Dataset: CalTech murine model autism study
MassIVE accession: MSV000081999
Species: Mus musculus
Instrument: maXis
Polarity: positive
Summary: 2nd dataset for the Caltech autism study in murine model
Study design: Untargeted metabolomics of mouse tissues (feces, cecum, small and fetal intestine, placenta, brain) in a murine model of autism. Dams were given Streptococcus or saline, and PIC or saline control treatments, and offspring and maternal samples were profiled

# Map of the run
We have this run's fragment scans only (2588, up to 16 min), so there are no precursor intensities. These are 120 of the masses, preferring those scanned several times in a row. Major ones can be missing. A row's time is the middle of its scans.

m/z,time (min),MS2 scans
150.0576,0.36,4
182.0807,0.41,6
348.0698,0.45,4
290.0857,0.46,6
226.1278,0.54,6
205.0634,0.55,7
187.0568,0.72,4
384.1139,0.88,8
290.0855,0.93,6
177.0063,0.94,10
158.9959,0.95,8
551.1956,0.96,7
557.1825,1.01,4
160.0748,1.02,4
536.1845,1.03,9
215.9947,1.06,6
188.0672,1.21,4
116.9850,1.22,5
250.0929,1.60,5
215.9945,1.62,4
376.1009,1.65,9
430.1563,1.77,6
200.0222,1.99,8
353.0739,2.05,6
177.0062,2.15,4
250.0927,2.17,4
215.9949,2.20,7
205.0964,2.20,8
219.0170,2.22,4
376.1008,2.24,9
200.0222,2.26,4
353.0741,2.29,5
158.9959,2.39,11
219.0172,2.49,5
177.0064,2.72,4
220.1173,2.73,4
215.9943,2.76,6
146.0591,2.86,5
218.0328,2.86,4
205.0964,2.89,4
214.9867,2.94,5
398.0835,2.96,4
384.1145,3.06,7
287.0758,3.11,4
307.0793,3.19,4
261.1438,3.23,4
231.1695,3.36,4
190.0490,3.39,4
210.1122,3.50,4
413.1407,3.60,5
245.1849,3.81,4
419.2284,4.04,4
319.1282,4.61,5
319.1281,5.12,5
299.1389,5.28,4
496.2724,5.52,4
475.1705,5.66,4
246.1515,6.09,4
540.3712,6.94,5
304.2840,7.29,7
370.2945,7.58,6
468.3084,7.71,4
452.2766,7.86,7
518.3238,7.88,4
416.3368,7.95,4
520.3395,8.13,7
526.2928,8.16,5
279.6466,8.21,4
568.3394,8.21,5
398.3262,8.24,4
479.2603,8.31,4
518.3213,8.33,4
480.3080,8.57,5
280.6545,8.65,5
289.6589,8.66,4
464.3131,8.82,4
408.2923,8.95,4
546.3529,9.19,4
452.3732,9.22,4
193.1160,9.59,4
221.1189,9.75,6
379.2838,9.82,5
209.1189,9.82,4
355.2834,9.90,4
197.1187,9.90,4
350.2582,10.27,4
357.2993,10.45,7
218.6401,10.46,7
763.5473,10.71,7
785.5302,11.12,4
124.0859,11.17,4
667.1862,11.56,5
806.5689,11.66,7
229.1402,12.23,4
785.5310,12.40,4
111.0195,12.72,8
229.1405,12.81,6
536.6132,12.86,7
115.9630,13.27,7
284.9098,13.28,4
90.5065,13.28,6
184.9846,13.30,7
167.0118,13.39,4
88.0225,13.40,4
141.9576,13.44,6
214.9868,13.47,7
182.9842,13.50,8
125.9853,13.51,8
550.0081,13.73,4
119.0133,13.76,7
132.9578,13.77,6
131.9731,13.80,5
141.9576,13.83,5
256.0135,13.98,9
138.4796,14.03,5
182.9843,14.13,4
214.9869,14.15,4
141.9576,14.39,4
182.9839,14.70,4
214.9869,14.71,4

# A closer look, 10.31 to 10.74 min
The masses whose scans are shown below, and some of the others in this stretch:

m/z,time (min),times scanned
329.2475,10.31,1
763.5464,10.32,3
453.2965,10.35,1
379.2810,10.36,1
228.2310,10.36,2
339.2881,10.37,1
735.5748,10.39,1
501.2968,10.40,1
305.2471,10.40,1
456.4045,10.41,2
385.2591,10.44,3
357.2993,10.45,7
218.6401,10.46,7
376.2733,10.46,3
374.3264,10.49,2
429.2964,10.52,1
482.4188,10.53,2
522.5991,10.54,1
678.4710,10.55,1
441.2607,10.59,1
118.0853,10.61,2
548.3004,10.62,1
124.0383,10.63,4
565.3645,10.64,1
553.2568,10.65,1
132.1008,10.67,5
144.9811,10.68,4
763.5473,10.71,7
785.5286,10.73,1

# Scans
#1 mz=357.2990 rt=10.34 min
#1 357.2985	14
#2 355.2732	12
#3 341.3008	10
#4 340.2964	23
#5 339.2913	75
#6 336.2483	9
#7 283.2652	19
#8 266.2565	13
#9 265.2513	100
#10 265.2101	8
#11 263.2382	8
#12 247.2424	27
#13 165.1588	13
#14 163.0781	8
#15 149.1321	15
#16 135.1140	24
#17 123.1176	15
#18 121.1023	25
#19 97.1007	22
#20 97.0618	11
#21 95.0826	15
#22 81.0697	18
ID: Ion formula C21H41O4+; adduct and structure open. A better scan would help confirm this.

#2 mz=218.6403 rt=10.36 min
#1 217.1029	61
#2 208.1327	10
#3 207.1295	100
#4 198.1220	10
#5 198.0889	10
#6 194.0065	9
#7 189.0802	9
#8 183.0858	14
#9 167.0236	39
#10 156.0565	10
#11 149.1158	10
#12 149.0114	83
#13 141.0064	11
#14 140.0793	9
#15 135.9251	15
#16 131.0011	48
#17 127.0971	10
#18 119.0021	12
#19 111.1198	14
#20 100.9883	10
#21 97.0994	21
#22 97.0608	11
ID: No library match. Formula: undetermined.

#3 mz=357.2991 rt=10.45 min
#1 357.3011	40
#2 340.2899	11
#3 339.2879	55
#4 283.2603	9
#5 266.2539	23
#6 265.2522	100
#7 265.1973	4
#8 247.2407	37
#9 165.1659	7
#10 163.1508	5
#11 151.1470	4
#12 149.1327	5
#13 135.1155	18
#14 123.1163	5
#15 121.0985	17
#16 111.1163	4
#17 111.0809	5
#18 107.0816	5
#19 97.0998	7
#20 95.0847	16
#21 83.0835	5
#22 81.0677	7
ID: Assigned ions: 339.2879 C21H39O3+, 247.2407 C18H31+, 135.1155 C10H15+, 95.0847 C7H11+. C21H40O4, seen as [M+H]+: MG 18:1.

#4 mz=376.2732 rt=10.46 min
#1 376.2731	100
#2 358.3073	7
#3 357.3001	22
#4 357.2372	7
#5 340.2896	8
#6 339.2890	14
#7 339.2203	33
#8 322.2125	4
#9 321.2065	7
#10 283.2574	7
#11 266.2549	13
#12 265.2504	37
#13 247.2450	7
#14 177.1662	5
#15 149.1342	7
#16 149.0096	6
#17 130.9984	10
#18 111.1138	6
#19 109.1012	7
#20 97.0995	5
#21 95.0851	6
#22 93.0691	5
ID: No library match. Formula: undetermined. Fragments with one fitting formula: 109.1012 C8H13+, 95.0851 C7H11+, 93.0691 C7H9+.

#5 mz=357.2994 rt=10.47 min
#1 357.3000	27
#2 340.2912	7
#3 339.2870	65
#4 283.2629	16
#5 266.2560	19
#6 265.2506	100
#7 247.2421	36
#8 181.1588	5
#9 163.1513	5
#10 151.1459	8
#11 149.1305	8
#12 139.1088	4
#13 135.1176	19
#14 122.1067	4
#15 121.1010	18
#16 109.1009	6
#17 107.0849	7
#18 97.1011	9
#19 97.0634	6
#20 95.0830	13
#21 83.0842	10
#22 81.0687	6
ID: Assigned ions: 339.2870 C21H39O3+, 265.2506 C18H33O+, 121.1010 C9H13+, 83.0842 C6H11+. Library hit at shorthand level: MG 18:1 | C21H40O4 | [M+H]+. Double-bond position and branching are not determined.

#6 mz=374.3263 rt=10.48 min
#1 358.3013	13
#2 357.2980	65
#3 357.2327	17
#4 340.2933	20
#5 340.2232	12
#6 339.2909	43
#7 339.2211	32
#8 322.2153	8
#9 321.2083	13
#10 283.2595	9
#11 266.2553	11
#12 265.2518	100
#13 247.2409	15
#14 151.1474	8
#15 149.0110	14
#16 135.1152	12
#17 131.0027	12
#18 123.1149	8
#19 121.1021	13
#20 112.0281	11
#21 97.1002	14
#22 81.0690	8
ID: Comes out with scan 3, and the two masses fit one molecule, C21H40O4, as [M+H]+ there and [M+NH4]+ here. The ion is then C21H44NO4+.

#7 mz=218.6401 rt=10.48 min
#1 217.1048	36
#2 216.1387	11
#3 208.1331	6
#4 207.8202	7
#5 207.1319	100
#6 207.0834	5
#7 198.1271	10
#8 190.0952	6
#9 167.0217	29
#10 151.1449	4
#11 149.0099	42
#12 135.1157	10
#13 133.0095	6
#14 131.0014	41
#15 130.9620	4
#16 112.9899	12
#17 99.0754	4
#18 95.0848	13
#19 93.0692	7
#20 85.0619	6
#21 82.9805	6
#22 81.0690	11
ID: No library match. Formula: undetermined.

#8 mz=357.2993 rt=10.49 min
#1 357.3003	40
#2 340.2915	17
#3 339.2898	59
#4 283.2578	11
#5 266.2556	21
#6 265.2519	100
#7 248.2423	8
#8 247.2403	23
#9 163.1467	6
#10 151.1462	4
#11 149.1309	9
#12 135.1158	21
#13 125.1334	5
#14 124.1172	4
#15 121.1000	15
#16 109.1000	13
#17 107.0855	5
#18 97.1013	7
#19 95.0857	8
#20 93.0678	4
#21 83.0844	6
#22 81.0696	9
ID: Assigned ions: 265.2519 C18H33O+, 247.2403 C18H31+, 135.1158 C10H15+, 121.1000 C9H13+. MG 18:1, C21H40O4, [M+H]+ (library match). (monoacylglycerol)

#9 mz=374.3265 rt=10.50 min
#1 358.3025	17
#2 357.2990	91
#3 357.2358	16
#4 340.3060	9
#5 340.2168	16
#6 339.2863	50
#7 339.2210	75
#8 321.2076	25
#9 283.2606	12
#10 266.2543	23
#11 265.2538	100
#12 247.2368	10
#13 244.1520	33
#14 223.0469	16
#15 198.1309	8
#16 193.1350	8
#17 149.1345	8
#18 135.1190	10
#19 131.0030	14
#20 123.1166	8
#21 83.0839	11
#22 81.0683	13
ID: Appears at about the same time as scan 3, and the two masses fit one molecule, C21H40O4, as [M+H]+ there and [M+NH4]+ here. Going by this scan only: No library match. Formula: undetermined. Precursor loses NH3 to 357.2990. Fragments with one fitting formula: 123.1166 C9H15+.

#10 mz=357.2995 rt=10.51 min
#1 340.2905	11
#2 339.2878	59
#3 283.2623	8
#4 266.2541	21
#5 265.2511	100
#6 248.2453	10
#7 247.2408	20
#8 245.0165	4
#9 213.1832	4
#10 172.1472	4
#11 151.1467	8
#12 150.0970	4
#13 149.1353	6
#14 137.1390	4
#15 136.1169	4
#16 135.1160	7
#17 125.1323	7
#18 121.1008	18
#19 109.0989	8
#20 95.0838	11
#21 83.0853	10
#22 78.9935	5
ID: Losses: H2O (water) to 339.2878. [M+H]+ of C21H40O4. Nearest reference: MG 18:1; the fit is partial. Double-bond position and branching are not determined.

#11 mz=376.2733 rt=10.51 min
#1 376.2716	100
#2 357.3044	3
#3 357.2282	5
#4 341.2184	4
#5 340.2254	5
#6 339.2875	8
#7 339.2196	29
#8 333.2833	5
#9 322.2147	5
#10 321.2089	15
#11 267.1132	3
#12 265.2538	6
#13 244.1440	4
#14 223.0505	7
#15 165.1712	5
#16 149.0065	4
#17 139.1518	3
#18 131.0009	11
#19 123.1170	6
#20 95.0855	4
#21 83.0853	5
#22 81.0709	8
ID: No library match. Formula: undetermined. Fragments with one fitting formula: 95.0855 C7H11+, 83.0853 C6H11+.

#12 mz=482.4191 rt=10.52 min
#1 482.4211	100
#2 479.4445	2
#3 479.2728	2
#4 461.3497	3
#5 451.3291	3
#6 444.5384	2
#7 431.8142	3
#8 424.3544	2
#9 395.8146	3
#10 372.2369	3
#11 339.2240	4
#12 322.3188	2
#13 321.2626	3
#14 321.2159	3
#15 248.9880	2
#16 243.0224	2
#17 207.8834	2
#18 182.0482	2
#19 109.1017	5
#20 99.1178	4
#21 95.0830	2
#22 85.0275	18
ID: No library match. Formula: undetermined. Fragments with one fitting formula: 85.0275 C4H5O2+.

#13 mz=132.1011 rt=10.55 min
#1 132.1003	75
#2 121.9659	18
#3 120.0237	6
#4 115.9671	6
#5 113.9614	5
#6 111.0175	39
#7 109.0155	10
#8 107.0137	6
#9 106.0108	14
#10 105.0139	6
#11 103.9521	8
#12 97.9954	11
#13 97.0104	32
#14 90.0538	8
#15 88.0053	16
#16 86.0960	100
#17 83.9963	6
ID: Fragment formulas: 90.0538 C3H8NO2+, 86.0960 C5H12N+. Tentatively Leucine, CC(C)CC(N)C(=O)O or a related isomer (C6H13NO2, [M+H]+).

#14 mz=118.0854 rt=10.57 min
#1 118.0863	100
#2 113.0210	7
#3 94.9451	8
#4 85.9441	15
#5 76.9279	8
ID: Best ion formula, uncertain: C5H12NO2+. A better scan would help confirm this.

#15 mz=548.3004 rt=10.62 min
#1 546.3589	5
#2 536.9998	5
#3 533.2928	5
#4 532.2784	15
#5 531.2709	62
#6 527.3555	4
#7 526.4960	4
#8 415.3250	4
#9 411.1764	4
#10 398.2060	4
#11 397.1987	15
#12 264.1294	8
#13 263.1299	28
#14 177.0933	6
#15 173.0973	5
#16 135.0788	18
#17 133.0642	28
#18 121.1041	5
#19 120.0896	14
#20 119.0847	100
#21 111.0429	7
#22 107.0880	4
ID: Assigned ions: 531.2709 C34H35N4O2+, 397.1987 C25H25N4O+, 135.0788 C9H11O+, 133.0642 C9H9O+, 119.0847 C9H11+, 111.0429 C6H7O2+. Best ion formula, uncertain: C34H38N5O2+. (p = 0.78)

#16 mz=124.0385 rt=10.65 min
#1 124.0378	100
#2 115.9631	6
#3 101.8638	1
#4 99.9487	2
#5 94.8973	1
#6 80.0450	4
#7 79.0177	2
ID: Ion formula C6H6NO2+; adduct and structure open. A better scan would help confirm this.

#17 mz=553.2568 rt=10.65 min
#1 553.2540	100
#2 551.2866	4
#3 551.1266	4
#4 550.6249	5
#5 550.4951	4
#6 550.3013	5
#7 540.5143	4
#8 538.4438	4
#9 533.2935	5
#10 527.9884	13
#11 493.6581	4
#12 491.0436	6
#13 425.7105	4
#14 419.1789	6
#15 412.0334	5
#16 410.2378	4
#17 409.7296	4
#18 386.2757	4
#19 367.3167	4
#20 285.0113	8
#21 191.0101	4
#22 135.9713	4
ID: Best ion formula, uncertain: C34H34N4NaO2+. This ion alone may not settle the call.

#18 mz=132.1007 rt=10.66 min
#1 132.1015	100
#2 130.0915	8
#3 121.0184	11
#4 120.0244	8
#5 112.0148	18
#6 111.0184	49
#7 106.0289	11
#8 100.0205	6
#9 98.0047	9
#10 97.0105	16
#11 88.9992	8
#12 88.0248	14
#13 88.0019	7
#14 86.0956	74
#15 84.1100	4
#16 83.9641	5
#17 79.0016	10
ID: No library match. Formula: undetermined. Precursor loses CH2O2 to 86.0956. Fragments with one fitting formula: 86.0956 C5H12N+. Possible markers: 86.0956 (leucine or isoleucine immonium).

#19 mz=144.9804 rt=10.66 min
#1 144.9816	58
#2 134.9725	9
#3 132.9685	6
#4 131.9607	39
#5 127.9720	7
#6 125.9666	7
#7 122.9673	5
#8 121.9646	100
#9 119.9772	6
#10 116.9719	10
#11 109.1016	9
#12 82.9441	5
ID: Likely inorganic or metal-containing ion. (p = 0.80)

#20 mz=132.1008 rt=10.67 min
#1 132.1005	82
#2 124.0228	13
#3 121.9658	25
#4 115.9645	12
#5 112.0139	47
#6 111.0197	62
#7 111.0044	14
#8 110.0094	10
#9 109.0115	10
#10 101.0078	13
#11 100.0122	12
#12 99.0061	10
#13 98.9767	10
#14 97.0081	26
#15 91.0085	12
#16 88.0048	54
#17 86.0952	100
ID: Tentatively Leucine, CC(C)CC(N)C(=O)O or a related isomer (C6H13NO2, [M+H]+). Much of the strong signal is not assigned to this ion.

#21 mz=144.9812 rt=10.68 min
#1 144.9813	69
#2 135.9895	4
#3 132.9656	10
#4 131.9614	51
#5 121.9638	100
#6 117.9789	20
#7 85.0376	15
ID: Ion formula C2H7ClO3P+; adduct and structure open. A better scan would help confirm this. Much of the strong signal is not assigned to this ion.

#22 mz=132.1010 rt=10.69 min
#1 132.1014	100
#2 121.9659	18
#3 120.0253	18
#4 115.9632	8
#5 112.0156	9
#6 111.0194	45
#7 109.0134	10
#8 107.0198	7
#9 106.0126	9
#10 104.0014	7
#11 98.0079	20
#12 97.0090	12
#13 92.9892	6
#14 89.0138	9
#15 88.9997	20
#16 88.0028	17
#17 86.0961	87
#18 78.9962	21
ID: Ion formula C6H14NO2+; adduct and structure open. A better scan would help confirm this.

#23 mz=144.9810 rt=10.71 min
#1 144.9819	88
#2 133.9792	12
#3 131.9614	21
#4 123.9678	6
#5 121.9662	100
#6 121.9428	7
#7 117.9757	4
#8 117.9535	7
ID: Likely inorganic or metal-containing ion. (p = 0.80)

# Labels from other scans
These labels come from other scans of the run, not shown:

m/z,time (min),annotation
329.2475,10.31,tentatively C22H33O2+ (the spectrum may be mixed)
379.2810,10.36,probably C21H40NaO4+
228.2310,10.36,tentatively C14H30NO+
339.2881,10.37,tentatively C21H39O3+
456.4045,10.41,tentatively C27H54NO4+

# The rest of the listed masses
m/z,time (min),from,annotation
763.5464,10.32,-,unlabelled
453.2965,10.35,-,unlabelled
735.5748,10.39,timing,probably [2M+Na]+ of the molecule that gives 357.2993 (putatively MG 18:1)
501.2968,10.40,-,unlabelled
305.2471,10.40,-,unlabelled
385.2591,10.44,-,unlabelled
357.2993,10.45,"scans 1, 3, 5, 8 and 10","putatively MG 18:1, C21H40O4 [M+H]+"
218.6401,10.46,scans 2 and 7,unlabelled
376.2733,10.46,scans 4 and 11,unlabelled
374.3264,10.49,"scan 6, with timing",probably [M+NH4]+ of the molecule that gives 357.2993 (putatively MG 18:1)
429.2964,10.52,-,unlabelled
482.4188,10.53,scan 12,unlabelled
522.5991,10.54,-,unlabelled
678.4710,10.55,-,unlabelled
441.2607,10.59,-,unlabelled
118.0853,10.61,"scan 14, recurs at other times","tentatively C5H12NO2+ (perhaps background, or a peak's tail)"
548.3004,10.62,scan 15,tentatively C34H38N5O2+
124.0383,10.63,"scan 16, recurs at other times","probably C6H6NO2+ (perhaps background, or a peak's tail)"
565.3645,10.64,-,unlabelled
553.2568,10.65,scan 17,tentatively C34H34N4NaO2+
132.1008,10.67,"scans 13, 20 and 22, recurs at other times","tentatively Leucine or an isomer, C6H13NO2 [M+H]+ (perhaps background, or a peak's tail)"
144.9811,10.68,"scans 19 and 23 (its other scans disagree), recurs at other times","probably an inorganic or metal-containing ion (perhaps background, or a peak's tail)"
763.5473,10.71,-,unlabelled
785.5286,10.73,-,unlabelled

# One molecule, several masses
- At 10.45 min, 3 masses probably come from one molecule, putatively MG 18:1 (C21H40O4): 357.2993 [M+H]+, 374.3264 [M+NH4]+ and 735.5748 [2M+Na]+.